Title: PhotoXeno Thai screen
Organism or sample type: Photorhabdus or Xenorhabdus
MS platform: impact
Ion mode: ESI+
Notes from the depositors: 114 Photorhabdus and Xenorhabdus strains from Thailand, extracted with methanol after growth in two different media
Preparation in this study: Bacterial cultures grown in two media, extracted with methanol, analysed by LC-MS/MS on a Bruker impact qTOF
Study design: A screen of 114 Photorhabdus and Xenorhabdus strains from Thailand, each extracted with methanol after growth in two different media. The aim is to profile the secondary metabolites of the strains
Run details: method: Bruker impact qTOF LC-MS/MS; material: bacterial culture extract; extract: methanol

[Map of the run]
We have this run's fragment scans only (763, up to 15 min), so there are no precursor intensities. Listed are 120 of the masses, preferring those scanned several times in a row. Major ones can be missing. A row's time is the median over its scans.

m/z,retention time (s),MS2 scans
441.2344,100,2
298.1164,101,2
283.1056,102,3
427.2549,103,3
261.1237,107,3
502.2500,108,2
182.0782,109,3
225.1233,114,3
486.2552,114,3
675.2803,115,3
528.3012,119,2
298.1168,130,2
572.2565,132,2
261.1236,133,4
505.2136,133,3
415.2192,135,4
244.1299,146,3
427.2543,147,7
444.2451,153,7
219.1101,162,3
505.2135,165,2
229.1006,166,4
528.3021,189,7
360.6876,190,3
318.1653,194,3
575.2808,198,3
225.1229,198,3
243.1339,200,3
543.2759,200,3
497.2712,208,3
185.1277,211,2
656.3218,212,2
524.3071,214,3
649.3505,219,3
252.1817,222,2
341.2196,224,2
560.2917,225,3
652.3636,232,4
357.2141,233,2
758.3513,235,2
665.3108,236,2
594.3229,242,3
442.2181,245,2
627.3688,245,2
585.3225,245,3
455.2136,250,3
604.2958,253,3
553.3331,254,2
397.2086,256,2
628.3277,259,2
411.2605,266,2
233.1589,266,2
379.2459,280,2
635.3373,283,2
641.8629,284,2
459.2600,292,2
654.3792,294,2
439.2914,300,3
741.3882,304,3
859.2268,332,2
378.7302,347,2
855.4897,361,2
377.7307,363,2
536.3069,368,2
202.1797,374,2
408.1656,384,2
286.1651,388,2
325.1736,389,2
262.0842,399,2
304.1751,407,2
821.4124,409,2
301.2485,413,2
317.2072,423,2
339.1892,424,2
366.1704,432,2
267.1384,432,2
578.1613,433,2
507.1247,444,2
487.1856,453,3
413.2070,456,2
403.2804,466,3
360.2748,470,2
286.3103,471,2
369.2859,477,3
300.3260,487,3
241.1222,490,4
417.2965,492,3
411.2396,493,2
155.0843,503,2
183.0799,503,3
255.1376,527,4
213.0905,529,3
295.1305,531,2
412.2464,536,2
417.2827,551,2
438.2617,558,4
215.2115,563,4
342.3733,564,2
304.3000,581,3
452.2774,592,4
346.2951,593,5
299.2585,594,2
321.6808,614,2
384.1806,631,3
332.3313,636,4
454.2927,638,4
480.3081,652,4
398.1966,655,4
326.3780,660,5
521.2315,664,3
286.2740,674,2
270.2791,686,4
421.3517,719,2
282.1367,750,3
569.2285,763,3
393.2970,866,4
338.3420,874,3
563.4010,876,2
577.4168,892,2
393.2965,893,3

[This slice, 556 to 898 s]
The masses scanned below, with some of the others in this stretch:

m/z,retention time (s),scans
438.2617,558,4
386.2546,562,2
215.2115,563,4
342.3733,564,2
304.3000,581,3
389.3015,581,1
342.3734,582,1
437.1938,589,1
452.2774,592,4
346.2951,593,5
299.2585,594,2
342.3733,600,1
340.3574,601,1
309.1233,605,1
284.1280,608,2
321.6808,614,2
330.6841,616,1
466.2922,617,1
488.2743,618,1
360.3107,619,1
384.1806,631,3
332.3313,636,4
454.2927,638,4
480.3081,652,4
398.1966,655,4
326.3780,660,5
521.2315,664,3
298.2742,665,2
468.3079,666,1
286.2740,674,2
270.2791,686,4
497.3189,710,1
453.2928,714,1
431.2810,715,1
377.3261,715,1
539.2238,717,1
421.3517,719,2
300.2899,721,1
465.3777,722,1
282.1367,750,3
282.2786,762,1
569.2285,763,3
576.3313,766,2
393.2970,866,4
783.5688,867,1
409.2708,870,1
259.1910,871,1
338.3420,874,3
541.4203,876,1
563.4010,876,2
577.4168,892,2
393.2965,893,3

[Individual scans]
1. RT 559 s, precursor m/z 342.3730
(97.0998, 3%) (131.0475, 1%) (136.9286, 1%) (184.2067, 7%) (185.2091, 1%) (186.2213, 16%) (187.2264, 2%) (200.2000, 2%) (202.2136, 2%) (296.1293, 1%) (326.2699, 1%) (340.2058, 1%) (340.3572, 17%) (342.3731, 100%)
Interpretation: C22H48NO+; most likely C22H48NO as [M]+. No structure assigned. (p = 0.88).
Fragment ions: 97.0998: C7H13+ | 184.2067: C12H26N+ | 186.2213: C12H28N+ | 200.2000: C12H26NO+ | 202.2136: C12H28NO+ | 342.3731: C22H48NO+ precursor
Chance of each structure for C22H48NO [M]+: CCCCCCCCCC[N+](C)(C)CCCCCCCCCCO (in silico) (0.22) | something else (0.78)

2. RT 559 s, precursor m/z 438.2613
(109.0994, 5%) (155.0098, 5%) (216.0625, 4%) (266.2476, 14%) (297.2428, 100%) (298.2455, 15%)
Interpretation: C20H41NO7P+; most likely C20H40NO7P as [M+H]+. No structure assigned. (p = 0.98).
Fragment ions: 109.0994: C8H13+ | 155.0098: C3H8O5P+ | 266.2476: C17H32NO+ | 297.2428: C18H33O3+

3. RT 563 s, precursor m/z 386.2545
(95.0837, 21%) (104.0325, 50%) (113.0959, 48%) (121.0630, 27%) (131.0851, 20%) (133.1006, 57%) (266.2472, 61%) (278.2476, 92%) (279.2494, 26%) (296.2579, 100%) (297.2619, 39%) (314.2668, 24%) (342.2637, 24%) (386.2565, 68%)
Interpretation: C20H36NO6+; most likely C20H35NO6 as [M+H]+. No structure assigned. (p = 0.77).
Fragment ions: 95.0837: C7H11+ | 104.0325: C3H6NO3+ | 113.0959: C7H13O+ | 121.0630: C8H9O+ | 131.0851: C10H11+ | 133.1006: C10H13+ | 266.2472: C17H32NO+ | 278.2476: C18H32NO+ | 296.2579: C18H34NO2+ (loss of C2H2O4) | 314.2668: C18H36NO3+ (loss of C2O3) | 342.2637: C19H36NO4+ (loss of CO2)

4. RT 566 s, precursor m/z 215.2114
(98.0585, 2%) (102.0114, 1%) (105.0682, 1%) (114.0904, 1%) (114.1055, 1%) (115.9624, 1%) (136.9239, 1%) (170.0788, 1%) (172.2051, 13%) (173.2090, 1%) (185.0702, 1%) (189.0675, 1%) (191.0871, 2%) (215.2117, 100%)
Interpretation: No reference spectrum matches. Formula: undetermined. Losses from the precursor: HNCO to 172.2051. By mass alone: 172.2051 C11H26N+.

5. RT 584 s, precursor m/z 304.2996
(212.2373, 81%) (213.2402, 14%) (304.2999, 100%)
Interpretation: [M]+ of C21H38N: Benzododecinium, CCCCCCCCCCCC[N+](C)(C)Cc1ccccc1, or an isomer much like it. (p = 0.95). Class: Benzene and substituted derivatives.
Fragment ions: 212.2373: C14H30N+ (loss of C7H8) | 304.2999: C21H38N+ precursor

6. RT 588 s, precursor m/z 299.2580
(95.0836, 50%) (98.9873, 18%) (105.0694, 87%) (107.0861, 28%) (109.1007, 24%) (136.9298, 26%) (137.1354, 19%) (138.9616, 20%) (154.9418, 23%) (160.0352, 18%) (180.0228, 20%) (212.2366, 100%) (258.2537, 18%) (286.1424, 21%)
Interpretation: Ion formula probably C18H35O3+. A better scan would help confirm this. Much of the strong signal is not assigned to this ion.

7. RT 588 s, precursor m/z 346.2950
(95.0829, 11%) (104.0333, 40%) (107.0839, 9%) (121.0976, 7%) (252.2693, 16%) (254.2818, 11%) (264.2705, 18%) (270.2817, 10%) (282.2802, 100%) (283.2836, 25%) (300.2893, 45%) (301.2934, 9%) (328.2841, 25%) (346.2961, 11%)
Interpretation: Ion formula probably C19H40NO4+. A better scan would help confirm this. (p = 0.69).
Fragment ions: 104.0333: C3H6NO3+ | 107.0839: C8H11+ | 252.2693: C17H34N+ (loss of C2H6O4) | 254.2818: C17H36N+ (loss of C2H4O4) | 282.2802: C18H36NO+ (loss of CH2O2 + H2O) | 300.2893: C18H38NO2+ (loss of CH2O2) | 328.2841: C19H38NO3+ (loss of H2O) | 346.2961: C19H40NO4+ precursor

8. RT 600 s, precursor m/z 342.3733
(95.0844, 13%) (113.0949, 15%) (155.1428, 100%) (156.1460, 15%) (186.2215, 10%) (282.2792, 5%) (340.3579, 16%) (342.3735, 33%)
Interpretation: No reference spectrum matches. Candidate ion formulas, none certain: C22H48NO+, score 0.42.

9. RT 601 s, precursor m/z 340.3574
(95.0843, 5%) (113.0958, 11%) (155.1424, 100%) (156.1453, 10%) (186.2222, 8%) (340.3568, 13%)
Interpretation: The ion is C22H46NO+. (p = 1.00).
Fragment ions: 95.0843: C7H11+ | 113.0958: C7H13O+ | 155.1424: C10H19O+ | 186.2222: C12H28N+ | 340.3568: C22H46NO+ precursor

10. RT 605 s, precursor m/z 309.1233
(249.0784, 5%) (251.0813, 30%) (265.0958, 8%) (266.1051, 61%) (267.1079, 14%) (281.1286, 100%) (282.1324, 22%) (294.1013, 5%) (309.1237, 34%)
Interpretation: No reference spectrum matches. Candidate ion formulas, none certain: C18H17N2O3+, score 0.54; C15H21N2O3S+, score 0.39. The first would be C18H16N2O3 as [M+H]+. Assuming C18H17N2O3+: fragment formulas: 281.1286 C17H17N2O2+, 265.0958 C16H13N2O2+, 251.0813 C15H11N2O2+. Losses from the precursor: CO to 281.1286.

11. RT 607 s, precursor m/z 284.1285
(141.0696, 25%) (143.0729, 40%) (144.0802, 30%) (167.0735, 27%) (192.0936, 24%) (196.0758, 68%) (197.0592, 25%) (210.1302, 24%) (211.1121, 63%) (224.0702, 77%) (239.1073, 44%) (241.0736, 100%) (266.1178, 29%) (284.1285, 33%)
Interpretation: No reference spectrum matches. Candidate ion formulas, none certain: C17H18NO3+, score 0.63; C14H22NO3S+, score 0.34. The first would be C17H17NO3 as [M+H]+. Assuming C17H18NO3+: fragment formulas: 266.1178 C17H16NO2+, 239.1073 C16H15O2+, 224.0702 C14H10NO2+, 211.1121 C15H15O+, 197.0592 C13H9O2+, 196.0758 C13H10NO+, 144.0802 C10H10N+, 141.0696 C11H9+. Losses from the precursor: H2O to 266.1178, CH3NO to 239.1073, C2H2O3 to 210.1302.

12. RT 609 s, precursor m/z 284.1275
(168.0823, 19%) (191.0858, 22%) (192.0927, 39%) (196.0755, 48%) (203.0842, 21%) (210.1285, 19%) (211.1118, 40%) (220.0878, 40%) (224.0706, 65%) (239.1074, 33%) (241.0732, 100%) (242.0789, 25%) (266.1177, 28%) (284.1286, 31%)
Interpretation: Best formula C17H17NO3 as [M+H]+; not identified further.
Fragment ions: 191.0858: C15H11+ (loss of C2H7NO3) | 196.0755: C13H10NO+ (loss of C4H8O2) | 203.0842: C16H11+ | 210.1285: C15H16N+ (loss of C2H2O3) | 211.1118: C15H15O+ (loss of C2H3NO2) | 224.0706: C14H10NO2+ (loss of C3H8O) | 239.1074: C16H15O2+ (loss of CH3NO) | 266.1177: C17H16NO2+ (loss of H2O) | 284.1286: C17H18NO3+ precursor

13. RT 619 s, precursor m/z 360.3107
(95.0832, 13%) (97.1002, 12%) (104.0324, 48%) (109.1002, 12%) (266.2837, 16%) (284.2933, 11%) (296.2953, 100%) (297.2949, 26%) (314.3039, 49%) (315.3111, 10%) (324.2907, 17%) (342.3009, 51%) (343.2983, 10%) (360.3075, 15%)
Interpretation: C20H42NO4+; most likely C20H41NO4 as [M+H]+. No structure assigned. (p = 0.85). Class: Fatty Acyls.
Fragment ions: 95.0832: C7H11+ | 97.1002: C7H13+ | 104.0324: C3H6NO3+ | 109.1002: C8H13+ | 266.2837: C18H36N+ (loss of C2H6O4) | 284.2933: C18H38NO+ (loss of C2H4O3) | 296.2953: C19H38NO+ (loss of CH2O2 + H2O) | 314.3039: C19H40NO2+ (loss of CH2O2) | 324.2907: C20H38NO2+ (loss of 2 H2O) | 342.3009: C20H40NO3+ (loss of H2O) | 360.3075: C20H42NO4+ precursor

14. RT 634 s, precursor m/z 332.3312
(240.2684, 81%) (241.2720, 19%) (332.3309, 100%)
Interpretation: [M]+ of C23H42N: Benzyl-dimethyl-tetradecylammonium, CCCCCCCCCCCCCC[N+](C)(C)Cc1ccccc1, or an isomer much like it. (p = 0.93). Class: Benzene and substituted derivatives.
Fragment ions: 240.2684: C16H34N+ (loss of C7H8) | 332.3309: C23H42N+ precursor

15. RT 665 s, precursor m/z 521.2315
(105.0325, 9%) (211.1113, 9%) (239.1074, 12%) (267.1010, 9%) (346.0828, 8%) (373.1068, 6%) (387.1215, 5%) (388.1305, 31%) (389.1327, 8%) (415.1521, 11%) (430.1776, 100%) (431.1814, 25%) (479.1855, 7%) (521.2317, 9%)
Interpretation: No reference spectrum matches. Candidate ion formulas, none certain: C34H33O5+, score 0.12; C22H37N2O12+, score 0.09.

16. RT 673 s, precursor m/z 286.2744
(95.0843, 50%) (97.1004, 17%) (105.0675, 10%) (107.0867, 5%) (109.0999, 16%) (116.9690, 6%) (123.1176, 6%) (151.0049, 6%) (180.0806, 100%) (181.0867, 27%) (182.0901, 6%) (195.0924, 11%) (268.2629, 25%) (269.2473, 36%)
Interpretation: Ion formula probably C17H36NO2+. (p = 0.65).
Fragment ions: 95.0843: C7H11+ | 97.1004: C7H13+ | 105.0675: C8H9+ | 107.0867: C8H11+ | 109.0999: C8H13+ | 123.1176: C9H15+ | 268.2629: C17H34NO+ (loss of H2O) | 269.2473: C17H33O2+ (loss of NH3)

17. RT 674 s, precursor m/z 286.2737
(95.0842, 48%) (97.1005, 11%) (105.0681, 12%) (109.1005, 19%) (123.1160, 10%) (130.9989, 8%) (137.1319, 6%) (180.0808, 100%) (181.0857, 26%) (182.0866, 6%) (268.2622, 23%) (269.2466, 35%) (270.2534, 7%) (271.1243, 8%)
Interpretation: Ion formula probably C17H36NO2+. (p = 0.65).
Fragment ions: 95.0842: C7H11+ | 97.1005: C7H13+ | 105.0681: C8H9+ | 109.1005: C8H13+ | 123.1160: C9H15+ | 137.1319: C10H17+ | 268.2622: C17H34NO+ (loss of H2O) | 269.2466: C17H33O2+ (loss of NH3)

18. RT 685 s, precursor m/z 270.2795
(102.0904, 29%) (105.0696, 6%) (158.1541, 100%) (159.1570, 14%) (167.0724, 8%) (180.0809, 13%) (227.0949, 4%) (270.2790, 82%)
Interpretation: C17H36NO+; most likely C17H35NO as [M+H]+. No structure assigned. A better scan would help confirm this. (p = 0.91).
Fragment ions: 102.0904: C5H12NO+ | 158.1541: C9H20NO+ | 270.2790: C17H36NO+ precursor
Chance of each structure for C17H35NO [M+H]+: N-octylnonanamide, CCCCCCCCNC(=O)CCCCCCCC (0.12) | N-(2-ethylhexyl)-3,5,5-trimethylhexanamide, CCCCC(CC)CNC(=O)CC(C)CC(C)(C)C (0.08) | 7-methyl-N-octyloctanamide, CCCCCCCCNC(=O)CCCCCC(C)C (0.06) | something else (0.74)

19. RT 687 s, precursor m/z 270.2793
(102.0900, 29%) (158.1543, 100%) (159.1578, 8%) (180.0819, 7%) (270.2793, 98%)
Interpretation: C17H36NO+; most likely C17H35NO as [M+H]+. No structure assigned. A better scan would help confirm this. (p = 0.91).
Fragment ions: 102.0900: C5H12NO+ | 158.1543: C9H20NO+ | 270.2793: C17H36NO+ precursor
Chance of each structure for C17H35NO [M+H]+: N-octylnonanamide, CCCCCCCCNC(=O)CCCCCCCC (0.12) | N-(2-ethylhexyl)-3,5,5-trimethylhexanamide, CCCCC(CC)CNC(=O)CC(C)CC(C)(C)C (0.08) | 7-methyl-N-octyloctanamide, CCCCCCCCNC(=O)CCCCCC(C)C (0.06) | something else (0.74)

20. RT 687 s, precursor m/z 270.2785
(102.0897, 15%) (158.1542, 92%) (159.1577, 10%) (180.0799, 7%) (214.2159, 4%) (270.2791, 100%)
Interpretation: C17H36NO+; most likely C17H35NO as [M+H]+. No structure assigned. A better scan would help confirm this. (p = 0.91).
Fragment ions: 102.0897: C5H12NO+ | 158.1542: C9H20NO+ | 214.2159: C13H28NO+ (loss of C4H8) | 270.2791: C17H36NO+ precursor
Chance of each structure for C17H35NO [M+H]+: N-octylnonanamide, CCCCCCCCNC(=O)CCCCCCCC (0.12) | N-(2-ethylhexyl)-3,5,5-trimethylhexanamide, CCCCC(CC)CNC(=O)CC(C)CC(C)(C)C (0.08) | 7-methyl-N-octyloctanamide, CCCCCCCCNC(=O)CCCCCC(C)C (0.06) | something else (0.74)

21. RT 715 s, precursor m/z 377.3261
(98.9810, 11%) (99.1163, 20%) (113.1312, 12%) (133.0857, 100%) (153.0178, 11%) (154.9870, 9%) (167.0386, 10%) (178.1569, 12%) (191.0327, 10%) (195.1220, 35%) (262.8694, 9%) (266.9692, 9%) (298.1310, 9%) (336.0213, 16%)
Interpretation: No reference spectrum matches. Formula: undetermined. By mass alone: 113.1312 C8H17+, 99.1163 C7H15+.

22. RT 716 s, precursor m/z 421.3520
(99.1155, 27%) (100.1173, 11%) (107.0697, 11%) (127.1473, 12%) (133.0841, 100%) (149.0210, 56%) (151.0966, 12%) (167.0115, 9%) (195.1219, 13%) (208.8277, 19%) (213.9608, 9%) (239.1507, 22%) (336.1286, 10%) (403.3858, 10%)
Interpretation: C23H49O6+; most likely C23H48O6 as [M+H]+. No structure assigned. A better scan would help confirm this. (p = 0.70).
Fragment ions: 99.1155: C7H15+ | 107.0697: C4H11O3+ | 127.1473: C9H19+ | 151.0966: C6H15O4+ | 195.1219: C8H19O5+
Chance of each structure for C23H48O6 [M+H]+: 2-[2-[2-[2-(2-tridecoxyethoxy)ethoxy]ethoxy]ethoxy]ethanol, CCCCCCCCCCCCCOCCOCCOCCOCCOCCO (0.24) | CCCCCCCC(CCCCC)OCCOCCOCCOCCOCCO (0.03) | something else (0.73)

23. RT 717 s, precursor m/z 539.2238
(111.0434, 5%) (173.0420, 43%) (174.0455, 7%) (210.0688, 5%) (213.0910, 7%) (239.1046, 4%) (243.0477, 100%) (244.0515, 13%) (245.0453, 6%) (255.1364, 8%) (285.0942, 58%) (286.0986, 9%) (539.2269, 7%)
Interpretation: Ion formula probably C34H35O4S+. (p = 0.67).
Fragment ions: 111.0434: C6H7O2+ | 173.0420: C11H9S+ | 239.1046: C16H15O2+ | 243.0477: C14H11O2S+ | 255.1364: C17H19O2+ | 285.0942: C17H17O2S+ | 539.2269: C34H35O4S+ precursor

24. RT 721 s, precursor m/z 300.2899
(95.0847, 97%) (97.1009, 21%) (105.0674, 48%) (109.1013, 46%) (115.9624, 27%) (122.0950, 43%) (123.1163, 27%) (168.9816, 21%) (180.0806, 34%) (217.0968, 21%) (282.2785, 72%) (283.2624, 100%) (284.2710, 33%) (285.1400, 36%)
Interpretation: Ion formula probably C18H38NO2+. Much of the strong signal is not assigned to this ion.

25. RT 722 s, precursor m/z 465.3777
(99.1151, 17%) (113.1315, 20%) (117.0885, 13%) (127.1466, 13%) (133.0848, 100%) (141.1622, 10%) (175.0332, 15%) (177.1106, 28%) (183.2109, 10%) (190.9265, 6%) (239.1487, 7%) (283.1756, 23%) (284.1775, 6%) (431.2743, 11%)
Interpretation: Ion formula probably C25H53O7+. (p = 0.59).
Fragment ions: 99.1151: C7H15+ | 113.1315: C8H17+ | 117.0885: C6H13O2+ | 127.1466: C9H19+ | 141.1622: C10H21+ | 183.2109: C13H27+ | 239.1487: C10H23O6+ | 283.1756: C12H27O7+
Chance of each structure for C25H52O7 [M+H]+: CCCCCCCCCCCCCOCCOCCOCCOCCOCCOCCO (0.21) | CCCCCCCCCCCCCCOCCOCCOCCOCCOCC(O)CO (0.04) | CC(C)CCCCCCCCCCOCCOCCOCCOCCOCCOCCO (0.04) | something else (0.71)

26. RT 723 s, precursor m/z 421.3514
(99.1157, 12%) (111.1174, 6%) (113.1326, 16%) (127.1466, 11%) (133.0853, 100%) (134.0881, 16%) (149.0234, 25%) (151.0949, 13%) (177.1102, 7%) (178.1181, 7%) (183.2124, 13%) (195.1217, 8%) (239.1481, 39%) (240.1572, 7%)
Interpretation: C23H49O6+; most likely C23H48O6 as [M+H]+. No structure assigned. (p = 0.81). Class: Organooxygen compounds.
Fragment ions: 99.1157: C7H15+ | 111.1174: C8H15+ | 113.1326: C8H17+ | 127.1466: C9H19+ | 151.0949: C6H15O4+ | 195.1217: C8H19O5+ | 239.1481: C10H23O6+
Chance of each structure for C23H48O6 [M+H]+: 2-[2-[2-[2-(2-tridecoxyethoxy)ethoxy]ethoxy]ethoxy]ethanol, CCCCCCCCCCCCCOCCOCCOCCOCCOCCO (0.38) | CCCCCCCC(CCCCC)OCCOCCOCCOCCOCCO (0.04) | something else (0.58)

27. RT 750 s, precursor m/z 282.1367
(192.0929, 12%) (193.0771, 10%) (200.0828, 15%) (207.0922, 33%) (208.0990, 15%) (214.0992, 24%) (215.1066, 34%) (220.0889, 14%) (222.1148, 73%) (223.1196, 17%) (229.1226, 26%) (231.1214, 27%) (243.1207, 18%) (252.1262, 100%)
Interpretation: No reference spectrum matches. Formula: undetermined. Losses from the precursor: CH2O to 252.1262, C2H4O2 to 222.1148.

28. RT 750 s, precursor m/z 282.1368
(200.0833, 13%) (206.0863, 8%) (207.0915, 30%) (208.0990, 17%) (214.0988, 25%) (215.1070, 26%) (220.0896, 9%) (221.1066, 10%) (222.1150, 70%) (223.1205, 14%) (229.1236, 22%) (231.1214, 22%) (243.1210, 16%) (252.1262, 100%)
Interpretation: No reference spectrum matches. Formula: undetermined. Losses from the precursor: CH2O to 252.1262, C2H4O2 to 222.1150.

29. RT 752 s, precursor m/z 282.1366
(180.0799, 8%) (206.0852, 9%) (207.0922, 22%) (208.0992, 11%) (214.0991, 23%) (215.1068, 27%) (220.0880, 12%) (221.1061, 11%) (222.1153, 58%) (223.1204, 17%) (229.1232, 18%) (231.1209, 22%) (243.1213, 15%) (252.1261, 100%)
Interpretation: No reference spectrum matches. Formula: undetermined. Losses from the precursor: CH2O to 252.1261, C2H4O2 to 222.1153.

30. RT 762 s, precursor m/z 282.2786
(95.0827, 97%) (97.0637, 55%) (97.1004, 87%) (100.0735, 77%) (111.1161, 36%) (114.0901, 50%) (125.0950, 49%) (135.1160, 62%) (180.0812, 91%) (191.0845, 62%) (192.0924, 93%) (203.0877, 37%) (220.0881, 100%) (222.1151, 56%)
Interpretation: Ion formula probably C18H36NO+. Much of the strong signal is not assigned to this ion.

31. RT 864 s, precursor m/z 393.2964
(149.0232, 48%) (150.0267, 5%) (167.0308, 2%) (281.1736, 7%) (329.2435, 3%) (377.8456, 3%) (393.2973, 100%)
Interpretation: C22H42NaO4+; most likely C22H42O4 as [M+Na]+. No structure assigned.

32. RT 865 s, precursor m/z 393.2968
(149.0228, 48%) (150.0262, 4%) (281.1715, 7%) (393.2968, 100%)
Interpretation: C22H42NaO4+; most likely C22H42O4 as [M+Na]+. No structure assigned.

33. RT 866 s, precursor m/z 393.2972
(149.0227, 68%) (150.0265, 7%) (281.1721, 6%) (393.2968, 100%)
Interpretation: C22H42NaO4+; most likely C22H42O4 as [M+Na]+. No structure assigned.

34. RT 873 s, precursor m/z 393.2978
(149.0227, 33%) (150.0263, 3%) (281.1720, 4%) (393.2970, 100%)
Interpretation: C22H42NaO4+; most likely C22H42O4 as [M+Na]+. No structure assigned.

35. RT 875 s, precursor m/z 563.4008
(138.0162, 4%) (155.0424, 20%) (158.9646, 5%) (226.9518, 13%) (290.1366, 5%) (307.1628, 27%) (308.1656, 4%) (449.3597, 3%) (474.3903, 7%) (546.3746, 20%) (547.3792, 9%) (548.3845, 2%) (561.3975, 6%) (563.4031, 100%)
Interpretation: Ion formula probably C30H56N2NaO6+. (p = 0.56).
Fragment ions: 546.3746: C30H53NNaO6+ (loss of NH3) | 563.4031: C30H56N2NaO6+ precursor
Chance of each structure for C30H56N2O6 [M+Na]+: CCCCCCCCCCCCCCCC(=O)OC(CCCCCCC)CC(=O)NC(CC(N)=O)C(=O)O (in silico) (0.13) | something else (0.87)

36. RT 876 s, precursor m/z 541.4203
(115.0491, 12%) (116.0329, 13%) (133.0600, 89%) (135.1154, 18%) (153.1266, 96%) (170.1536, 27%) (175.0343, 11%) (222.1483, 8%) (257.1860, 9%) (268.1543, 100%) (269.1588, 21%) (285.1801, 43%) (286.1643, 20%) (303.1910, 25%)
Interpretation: C30H57N2O6+; most likely C30H56N2O6 as [M+H]+. No structure assigned. (p = 0.80).
Fragment ions: 115.0491: C4H7N2O2+ | 116.0329: C4H6NO3+ | 133.0600: C4H9N2O3+ | 135.1154: C10H15+ | 153.1266: C10H17O+ | 170.1536: C10H20NO+ | 175.0343: C5H7N2O5+ | 222.1483: C13H20NO2+ | 268.1543: C14H22NO4+ | 286.1643: C14H24NO5+ | 303.1910: C14H27N2O5+
Chance of each structure for C30H56N2O6 [M+H]+: CCCCCCCCCCCCCCCC(=O)OC(CCCCCCC)CC(=O)NC(CC(N)=O)C(=O)O (in silico) (0.15) | something else (0.85)

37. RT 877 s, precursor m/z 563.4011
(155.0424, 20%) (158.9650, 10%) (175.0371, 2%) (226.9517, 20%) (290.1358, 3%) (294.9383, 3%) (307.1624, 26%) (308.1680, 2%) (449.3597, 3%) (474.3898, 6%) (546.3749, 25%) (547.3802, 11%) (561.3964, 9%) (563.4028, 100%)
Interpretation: Elutes with scan 36, and the two masses fit one molecule, C30H56N2O6, as [M+H]+ there and [M+Na]+ here. So this ion is probably C30H56N2NaO6+.
Fragment ions: 546.3749: C30H53NNaO6+ (loss of NH3) | 563.4028: C30H56N2NaO6+ precursor
Chance of each structure for C30H56N2O6 [M+Na]+: CCCCCCCCCCCCCCCC(=O)OC(CCCCCCC)CC(=O)NC(CC(N)=O)C(=O)O (in silico) (0.13) | something else (0.87)

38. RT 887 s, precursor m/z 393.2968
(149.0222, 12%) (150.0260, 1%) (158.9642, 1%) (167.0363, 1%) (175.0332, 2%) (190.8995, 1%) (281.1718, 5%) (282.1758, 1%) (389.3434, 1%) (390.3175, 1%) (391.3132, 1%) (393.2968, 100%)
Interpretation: C22H42NaO4+; most likely C22H42O4 as [M+Na]+. No structure assigned.

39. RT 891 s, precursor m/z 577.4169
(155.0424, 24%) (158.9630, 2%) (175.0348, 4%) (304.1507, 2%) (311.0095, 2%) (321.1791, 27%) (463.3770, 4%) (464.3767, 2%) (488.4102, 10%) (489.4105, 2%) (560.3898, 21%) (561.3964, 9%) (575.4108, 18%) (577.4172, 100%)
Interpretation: C31H58N2NaO6+; most likely C31H58N2O6 as [M+Na]+. No structure assigned. (p = 0.75).
Fragment ions: 321.1791: C15H26N2NaO4+ | 489.4105: C28H57O6+ (loss of C3HN2Na) | 560.3898: C31H55NNaO6+ (loss of NH3) | 577.4172: C31H58N2NaO6+ precursor

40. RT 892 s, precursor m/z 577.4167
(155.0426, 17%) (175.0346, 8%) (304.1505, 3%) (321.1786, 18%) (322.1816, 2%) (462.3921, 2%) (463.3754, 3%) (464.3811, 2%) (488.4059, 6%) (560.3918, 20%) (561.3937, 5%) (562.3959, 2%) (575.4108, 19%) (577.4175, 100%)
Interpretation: C31H58N2NaO6+; most likely C31H58N2O6 as [M+Na]+. No structure assigned. (p = 0.75).
Fragment ions: 321.1786: C15H26N2NaO4+ | 560.3918: C31H55NNaO6+ (loss of NH3) | 577.4175: C31H58N2NaO6+ precursor

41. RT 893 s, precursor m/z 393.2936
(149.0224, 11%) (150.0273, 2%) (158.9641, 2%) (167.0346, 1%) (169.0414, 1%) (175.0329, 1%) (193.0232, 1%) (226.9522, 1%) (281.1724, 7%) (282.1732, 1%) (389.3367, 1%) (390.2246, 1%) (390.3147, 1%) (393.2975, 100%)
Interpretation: Ion formula probably C24H41O4+. A better scan would help confirm this. (p = 0.69).
Fragment ions: 149.0224: C8H5O3+ | 167.0346: C8H7O4+ | 281.1724: C16H25O4+ | 393.2975: C24H41O4+ precursor

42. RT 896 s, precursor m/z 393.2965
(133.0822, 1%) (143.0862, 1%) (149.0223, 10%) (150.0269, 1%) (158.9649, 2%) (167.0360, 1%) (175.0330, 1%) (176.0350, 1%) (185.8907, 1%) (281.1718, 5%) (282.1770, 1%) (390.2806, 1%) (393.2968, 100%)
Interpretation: Ion formula probably C22H42NaO4+.

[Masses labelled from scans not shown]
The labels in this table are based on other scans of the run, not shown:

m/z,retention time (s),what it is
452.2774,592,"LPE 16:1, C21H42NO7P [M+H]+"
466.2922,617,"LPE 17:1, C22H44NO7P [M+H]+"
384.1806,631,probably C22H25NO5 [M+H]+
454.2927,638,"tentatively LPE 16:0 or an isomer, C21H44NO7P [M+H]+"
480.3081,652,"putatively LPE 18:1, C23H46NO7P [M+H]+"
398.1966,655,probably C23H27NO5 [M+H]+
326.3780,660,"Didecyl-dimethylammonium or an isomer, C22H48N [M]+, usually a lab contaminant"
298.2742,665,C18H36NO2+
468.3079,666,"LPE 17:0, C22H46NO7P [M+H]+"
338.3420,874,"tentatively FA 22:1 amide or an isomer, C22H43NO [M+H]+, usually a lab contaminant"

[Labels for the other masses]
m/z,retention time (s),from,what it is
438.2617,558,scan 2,probably C20H40NO7P [M+H]+
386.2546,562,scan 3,probably C20H35NO6 [M+H]+
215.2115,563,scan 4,unknown
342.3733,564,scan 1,probably C22H48NO [M]+
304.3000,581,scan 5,"Benzododecinium or an isomer, C21H38N [M]+, usually a lab contaminant"
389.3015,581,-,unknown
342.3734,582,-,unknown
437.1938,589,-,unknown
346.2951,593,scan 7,tentatively C19H40NO4+
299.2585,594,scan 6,tentatively C18H35O3+ (the spectrum may be mixed)
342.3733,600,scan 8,unknown
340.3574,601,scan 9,C22H46NO+
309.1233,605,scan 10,unknown
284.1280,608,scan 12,probably C17H17NO3 [M+H]+
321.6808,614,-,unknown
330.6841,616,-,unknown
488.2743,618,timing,probably [M+Na]+ of the molecule that gives 466.2922 (LPE 17:1)
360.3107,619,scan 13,probably C20H41NO4 [M+H]+
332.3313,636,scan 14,"Benzyl-dimethyl-tetradecylammonium or an isomer, C23H42N [M]+, usually a lab contaminant"
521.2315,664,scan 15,unknown
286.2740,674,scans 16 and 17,tentatively C17H36NO2+
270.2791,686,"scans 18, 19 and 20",probably C17H35NO [M+H]+
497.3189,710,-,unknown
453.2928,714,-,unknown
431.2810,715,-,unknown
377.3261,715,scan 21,unknown
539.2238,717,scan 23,tentatively C34H35O4S+
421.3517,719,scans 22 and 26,probably C23H48O6 [M+H]+
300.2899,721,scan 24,tentatively C18H38NO2+ (the spectrum may be mixed)
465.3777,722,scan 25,tentatively C25H53O7+
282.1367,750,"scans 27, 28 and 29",unknown
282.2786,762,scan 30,tentatively C18H36NO+ (the spectrum may be mixed)
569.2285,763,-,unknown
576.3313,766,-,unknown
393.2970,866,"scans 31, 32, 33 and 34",probably C22H42O4 [M+Na]+
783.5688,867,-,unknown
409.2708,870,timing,probably [M+K]+ of the molecule that gives 393.2970 (C22H42O4)
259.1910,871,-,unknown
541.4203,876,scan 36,probably C30H56N2O6 [M+H]+
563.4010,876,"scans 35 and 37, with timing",probably [M+Na]+ of the molecule that gives 541.4203 (C30H56N2O6)
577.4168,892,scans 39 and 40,probably C31H58N2O6 [M+Na]+
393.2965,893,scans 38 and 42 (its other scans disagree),probably C22H42O4 [M+Na]+

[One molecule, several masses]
- At 617 s, 2 masses probably come from one molecule, LPE 17:1 (C22H44NO7P): 466.2922 [M+H]+ and 488.2743 [M+Na]+.
- At 866 s, 2 masses probably come from one molecule, C22H42O4: 393.2970 [M+Na]+ and 409.2708 [M+K]+.
- At 876 s, 2 masses probably come from one molecule, C30H56N2O6: 541.4203 [M+H]+ and 563.4010 [M+Na]+.